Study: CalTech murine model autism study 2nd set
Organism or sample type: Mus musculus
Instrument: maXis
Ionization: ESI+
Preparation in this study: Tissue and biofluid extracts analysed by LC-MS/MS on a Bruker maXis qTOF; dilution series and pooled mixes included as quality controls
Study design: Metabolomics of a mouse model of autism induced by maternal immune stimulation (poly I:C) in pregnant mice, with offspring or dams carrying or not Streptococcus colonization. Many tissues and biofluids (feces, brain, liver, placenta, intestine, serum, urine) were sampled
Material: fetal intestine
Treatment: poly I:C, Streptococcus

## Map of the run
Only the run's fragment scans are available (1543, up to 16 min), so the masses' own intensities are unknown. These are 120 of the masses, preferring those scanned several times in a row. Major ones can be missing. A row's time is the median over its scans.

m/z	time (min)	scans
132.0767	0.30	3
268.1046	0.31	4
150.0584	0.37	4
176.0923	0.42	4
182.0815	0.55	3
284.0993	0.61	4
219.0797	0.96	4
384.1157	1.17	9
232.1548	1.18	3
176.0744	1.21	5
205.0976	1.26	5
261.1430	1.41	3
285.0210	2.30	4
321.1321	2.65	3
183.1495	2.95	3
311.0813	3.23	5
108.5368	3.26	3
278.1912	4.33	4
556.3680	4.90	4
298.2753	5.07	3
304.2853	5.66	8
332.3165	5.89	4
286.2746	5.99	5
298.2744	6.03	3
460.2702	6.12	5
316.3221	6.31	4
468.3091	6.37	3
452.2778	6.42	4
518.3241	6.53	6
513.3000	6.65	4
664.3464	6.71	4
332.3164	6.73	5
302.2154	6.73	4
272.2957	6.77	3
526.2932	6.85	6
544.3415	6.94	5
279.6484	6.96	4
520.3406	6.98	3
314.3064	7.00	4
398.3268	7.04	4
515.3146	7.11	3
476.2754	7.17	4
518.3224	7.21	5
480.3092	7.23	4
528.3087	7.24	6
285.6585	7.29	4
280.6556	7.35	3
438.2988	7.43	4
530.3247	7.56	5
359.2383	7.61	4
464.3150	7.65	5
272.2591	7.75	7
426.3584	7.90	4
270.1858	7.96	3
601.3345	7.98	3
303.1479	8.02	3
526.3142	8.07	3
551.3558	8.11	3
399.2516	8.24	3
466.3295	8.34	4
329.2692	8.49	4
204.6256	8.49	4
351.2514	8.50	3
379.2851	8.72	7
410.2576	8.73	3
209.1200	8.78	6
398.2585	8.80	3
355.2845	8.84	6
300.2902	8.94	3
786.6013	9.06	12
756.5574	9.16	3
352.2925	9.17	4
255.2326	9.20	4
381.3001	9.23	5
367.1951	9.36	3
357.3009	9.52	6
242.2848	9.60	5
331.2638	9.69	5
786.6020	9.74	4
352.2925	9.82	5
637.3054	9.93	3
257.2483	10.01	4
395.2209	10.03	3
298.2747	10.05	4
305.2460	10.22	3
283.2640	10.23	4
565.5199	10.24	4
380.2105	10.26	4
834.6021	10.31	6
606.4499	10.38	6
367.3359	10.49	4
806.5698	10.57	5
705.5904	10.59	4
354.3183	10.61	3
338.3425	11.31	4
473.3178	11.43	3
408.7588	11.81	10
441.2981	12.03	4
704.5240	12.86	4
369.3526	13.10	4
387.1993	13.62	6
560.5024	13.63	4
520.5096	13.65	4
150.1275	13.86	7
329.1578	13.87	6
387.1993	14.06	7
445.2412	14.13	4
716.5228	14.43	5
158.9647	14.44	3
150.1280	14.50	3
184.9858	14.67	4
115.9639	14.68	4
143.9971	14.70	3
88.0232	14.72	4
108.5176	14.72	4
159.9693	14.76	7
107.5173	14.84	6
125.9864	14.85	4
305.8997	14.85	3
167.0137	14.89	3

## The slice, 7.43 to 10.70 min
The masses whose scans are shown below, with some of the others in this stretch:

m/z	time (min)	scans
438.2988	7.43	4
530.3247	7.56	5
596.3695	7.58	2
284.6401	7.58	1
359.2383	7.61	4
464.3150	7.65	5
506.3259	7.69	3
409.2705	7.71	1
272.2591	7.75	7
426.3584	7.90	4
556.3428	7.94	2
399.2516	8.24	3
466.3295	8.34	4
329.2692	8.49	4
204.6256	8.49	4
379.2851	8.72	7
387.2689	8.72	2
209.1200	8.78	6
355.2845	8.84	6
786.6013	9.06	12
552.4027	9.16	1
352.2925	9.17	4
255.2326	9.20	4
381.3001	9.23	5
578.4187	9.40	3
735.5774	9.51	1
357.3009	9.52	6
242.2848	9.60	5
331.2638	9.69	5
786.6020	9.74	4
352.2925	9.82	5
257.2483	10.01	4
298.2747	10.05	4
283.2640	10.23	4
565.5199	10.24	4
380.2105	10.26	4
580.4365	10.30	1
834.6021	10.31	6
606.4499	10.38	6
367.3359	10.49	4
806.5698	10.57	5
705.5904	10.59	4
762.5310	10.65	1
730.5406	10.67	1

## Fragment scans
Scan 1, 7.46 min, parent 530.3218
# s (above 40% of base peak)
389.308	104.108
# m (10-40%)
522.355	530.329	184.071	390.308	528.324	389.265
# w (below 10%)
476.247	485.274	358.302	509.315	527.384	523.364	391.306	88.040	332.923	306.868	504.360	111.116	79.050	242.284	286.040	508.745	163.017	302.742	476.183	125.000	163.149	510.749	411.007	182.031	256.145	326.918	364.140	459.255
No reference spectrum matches. No confident formula. Fragments with one fitting formula: 163.149 C12H19+, 104.108 C5H14NO+, 88.040 C3H6NO2+. Possible markers: 104.108 (choline).

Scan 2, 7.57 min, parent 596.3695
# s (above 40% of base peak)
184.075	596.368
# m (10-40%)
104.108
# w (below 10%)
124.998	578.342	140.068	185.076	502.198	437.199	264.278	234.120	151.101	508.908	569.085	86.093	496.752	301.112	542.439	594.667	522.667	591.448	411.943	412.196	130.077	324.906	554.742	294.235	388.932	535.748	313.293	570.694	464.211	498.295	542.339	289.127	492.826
[M+H]+ of LPC 24:6, C32H54NO7P (rule-based lipid annotation).
Peak assignments:
  104.108: C5H14NO+
  596.368: precursor

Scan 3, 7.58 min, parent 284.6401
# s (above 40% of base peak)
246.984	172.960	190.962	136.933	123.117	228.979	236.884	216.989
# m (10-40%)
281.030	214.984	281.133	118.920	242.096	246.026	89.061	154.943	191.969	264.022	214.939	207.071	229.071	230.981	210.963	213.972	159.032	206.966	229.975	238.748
Reads as inorganic or metal-containing ion. (p = 0.65)

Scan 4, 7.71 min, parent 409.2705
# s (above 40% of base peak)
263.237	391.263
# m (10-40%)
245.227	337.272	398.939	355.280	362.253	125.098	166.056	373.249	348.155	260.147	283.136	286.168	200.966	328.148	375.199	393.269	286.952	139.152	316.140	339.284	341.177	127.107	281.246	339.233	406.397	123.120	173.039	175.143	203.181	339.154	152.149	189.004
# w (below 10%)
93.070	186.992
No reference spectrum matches. No confident formula. Neutral losses: 2 H2O to 373.249. Fragments with one fitting formula: 93.070 C7H9+.

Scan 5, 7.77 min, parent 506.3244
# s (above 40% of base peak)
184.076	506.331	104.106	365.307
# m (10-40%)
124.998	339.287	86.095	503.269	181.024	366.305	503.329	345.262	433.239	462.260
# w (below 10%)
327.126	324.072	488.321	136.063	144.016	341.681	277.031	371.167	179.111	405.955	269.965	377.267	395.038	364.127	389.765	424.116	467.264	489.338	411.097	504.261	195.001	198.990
Level 4: C25H49NO7P+.
Peak assignments:
  184.076: C12H10NO+
  365.307: C23H41O3+
  506.331: precursor

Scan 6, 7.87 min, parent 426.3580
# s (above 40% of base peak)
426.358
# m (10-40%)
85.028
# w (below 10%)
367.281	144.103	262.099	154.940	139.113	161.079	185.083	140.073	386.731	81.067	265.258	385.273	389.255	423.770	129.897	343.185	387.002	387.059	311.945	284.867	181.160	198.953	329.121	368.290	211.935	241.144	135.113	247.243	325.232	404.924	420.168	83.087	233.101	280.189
Composition C25H48NO4+; not identified further. (p = 0.98). Likely class: Fatty Acyls.
Peak assignments:
  85.028: C4H5O2+
  139.113: C9H15O+
  144.103: C7H14NO2+
  181.160: C12H21O+
  241.144: C13H21O4+
  247.243: C18H31+
  426.358: precursor

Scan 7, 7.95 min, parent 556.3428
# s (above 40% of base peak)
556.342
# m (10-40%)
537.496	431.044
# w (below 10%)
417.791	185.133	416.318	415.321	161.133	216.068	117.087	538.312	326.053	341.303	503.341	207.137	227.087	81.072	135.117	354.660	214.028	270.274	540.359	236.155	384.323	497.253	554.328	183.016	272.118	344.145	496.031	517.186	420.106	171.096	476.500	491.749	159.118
Level 3: LPE 24:5 | C29H50NO7P | [M+H]+.
Peak assignments:
  135.117: C10H15+
  159.118: C12H15+
  161.133: C12H17+
  185.133: C14H17+
  272.118: C13H21O4P+•
  415.321: C27H43O3+
  416.318: C26H42NO3+
  556.342: precursor

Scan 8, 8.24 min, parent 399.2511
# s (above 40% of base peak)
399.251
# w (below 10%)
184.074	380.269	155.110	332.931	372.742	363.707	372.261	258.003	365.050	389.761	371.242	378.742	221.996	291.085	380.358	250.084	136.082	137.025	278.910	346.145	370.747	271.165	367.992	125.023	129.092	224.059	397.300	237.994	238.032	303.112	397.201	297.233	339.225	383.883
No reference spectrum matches. No confident formula. Fragments with one fitting formula: 129.092 C7H13O2+, 125.023 C6H5O3+.

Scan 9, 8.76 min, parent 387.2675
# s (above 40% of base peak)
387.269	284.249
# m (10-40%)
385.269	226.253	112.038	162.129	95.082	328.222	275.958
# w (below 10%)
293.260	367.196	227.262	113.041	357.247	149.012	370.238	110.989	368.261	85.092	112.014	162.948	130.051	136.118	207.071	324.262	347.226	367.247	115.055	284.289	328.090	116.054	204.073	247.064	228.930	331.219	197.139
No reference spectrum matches. No confident formula. Fragments with one fitting formula: 130.051 C5H8NO3+, 115.055 C9H7+.

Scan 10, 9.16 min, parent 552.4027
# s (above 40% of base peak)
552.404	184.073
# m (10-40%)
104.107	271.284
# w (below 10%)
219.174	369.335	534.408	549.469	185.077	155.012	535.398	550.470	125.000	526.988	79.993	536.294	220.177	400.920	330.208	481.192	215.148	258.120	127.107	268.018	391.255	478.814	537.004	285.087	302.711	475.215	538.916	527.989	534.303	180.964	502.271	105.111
Level 3: LPC 20:0 | C28H58NO7P | [M+H]+.
Peak assignments:
  104.107: C5H14NO+
  125.000: C2H6O4P+
  184.073: C5H15NO4P+
  219.174: C15H23O+
  552.404: precursor

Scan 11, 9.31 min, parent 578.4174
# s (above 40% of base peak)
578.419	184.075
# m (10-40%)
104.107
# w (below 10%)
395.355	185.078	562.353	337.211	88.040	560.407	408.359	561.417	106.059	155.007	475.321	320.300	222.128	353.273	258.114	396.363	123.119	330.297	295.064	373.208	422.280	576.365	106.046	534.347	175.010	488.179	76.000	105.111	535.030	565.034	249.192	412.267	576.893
lysophosphatidylcholine; LPC 22:1; C30H60NO7P; [M+H]+.
Peak assignments:
  88.040: C3H6NO2+
  104.107: C5H14NO+
  395.355: C28H45N+•
  560.407: C30H59NO6P+ (H2O lost)
  578.419: precursor

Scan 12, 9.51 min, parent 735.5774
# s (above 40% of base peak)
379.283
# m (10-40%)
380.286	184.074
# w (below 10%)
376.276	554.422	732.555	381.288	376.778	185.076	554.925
Composition C42H80NaO8+; not identified further. (p = 0.95). Likely class: Glycerolipids.
Peak assignments:
  379.283: C21H40NaO4+

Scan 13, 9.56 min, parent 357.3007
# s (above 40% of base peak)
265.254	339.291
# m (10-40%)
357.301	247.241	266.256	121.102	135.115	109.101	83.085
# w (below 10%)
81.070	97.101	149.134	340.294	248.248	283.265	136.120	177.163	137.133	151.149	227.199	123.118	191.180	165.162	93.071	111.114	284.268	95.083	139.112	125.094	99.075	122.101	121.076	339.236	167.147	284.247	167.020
[M+H]+ of MG 18:1, C21H40O4; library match, given at the level the spectrum supports. Compound class: monoacylglycerol.
Peak assignments:
  81.070: C6H9+
  83.085: C6H11+
  97.101: C7H13+
  109.101: C8H13+
  121.102: C9H13+
  123.118: C9H15+
  137.133: C10H17+
  139.112: C9H15O+
  149.134: C11H17+
  151.149: C11H19+
  177.163: C13H21+
  191.180: C14H23+
  265.254: C18H33O+ (C3H8O3 lost)
  283.265: C18H35O2+ (C3H6O2 lost)
  339.291: C21H39O3+ (H2O lost)
  357.301: precursor

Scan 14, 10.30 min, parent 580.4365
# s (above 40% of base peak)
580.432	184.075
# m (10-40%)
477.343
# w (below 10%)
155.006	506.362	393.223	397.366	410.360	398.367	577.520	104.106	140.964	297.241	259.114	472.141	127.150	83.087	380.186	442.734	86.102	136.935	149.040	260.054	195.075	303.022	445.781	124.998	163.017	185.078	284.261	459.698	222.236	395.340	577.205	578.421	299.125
Level 3: LPC 22:0 | C30H62NO7P | [M+H]+.
Peak assignments:
  104.106: C5H14NO+
  506.362: C26H53NO6P+ (C4H10O lost)
  580.432: precursor

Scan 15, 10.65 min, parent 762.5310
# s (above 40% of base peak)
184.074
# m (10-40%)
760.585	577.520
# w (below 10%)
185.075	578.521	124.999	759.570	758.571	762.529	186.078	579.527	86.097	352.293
C40H77NO10P+; most likely C40H76NO10P as [M+H]+. No structure assigned. (p = 0.95). Likely class: Glycerophospholipids.
Peak assignments:
  124.999: C2H6O4P+
  184.074: C5H15NO4P+
  577.520: C37H69O4+
  762.529: precursor

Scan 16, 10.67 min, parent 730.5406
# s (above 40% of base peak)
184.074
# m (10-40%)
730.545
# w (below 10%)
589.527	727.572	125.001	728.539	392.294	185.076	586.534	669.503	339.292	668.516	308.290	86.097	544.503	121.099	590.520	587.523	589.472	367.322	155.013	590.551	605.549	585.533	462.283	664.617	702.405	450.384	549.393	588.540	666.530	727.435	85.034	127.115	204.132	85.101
Composition C40H77NO8P+; not identified further. (p = 1.00). Likely class: Glycerophospholipids.
Peak assignments:
  184.074: C5H15NO4P+

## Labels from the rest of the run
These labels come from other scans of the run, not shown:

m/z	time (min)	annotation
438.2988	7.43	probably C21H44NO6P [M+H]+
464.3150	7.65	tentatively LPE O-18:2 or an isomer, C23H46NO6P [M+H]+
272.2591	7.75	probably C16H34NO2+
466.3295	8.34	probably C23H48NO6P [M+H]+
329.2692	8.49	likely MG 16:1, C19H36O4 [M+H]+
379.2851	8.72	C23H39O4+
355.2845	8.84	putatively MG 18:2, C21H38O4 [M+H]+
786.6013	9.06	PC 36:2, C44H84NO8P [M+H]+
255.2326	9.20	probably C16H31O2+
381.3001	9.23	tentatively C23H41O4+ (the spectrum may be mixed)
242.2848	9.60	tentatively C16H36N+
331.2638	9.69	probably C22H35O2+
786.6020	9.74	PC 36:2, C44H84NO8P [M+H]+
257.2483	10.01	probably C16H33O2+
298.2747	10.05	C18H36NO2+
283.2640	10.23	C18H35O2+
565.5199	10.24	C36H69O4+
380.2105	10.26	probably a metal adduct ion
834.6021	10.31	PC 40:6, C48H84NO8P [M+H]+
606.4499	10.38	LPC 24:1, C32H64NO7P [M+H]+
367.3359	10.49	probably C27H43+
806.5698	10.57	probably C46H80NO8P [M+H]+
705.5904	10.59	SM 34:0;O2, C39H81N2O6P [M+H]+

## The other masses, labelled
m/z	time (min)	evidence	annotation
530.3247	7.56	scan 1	unknown
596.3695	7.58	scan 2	LPC 24:6, C32H54NO7P [M+H]+
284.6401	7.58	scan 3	probably an inorganic or metal-containing ion
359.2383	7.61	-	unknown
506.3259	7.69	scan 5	C25H49NO7P+
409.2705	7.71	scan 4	unknown
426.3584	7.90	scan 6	C25H48NO4+
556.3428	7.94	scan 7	LPE 24:5, C29H50NO7P [M+H]+
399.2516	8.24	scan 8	unknown
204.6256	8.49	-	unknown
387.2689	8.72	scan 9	unknown
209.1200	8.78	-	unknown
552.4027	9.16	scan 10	LPC 20:0, C28H58NO7P [M+H]+
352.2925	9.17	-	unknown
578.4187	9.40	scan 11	LPC 22:1, C30H60NO7P [M+H]+
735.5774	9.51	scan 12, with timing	probably [2M+Na]+ of the molecule that gives 357.3009 (putatively MG 18:1)
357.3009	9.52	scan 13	putatively MG 18:1, C21H40O4 [M+H]+
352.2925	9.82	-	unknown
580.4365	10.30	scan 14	LPC 22:0, C30H62NO7P [M+H]+
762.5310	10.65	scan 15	probably C40H76NO10P [M+H]+
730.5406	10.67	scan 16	C40H77NO8P+

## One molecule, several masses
- At 9.52 min, 2 masses probably come from one molecule, putatively MG 18:1 (C21H40O4): 357.3009 [M+H]+ and 735.5774 [2M+Na]+.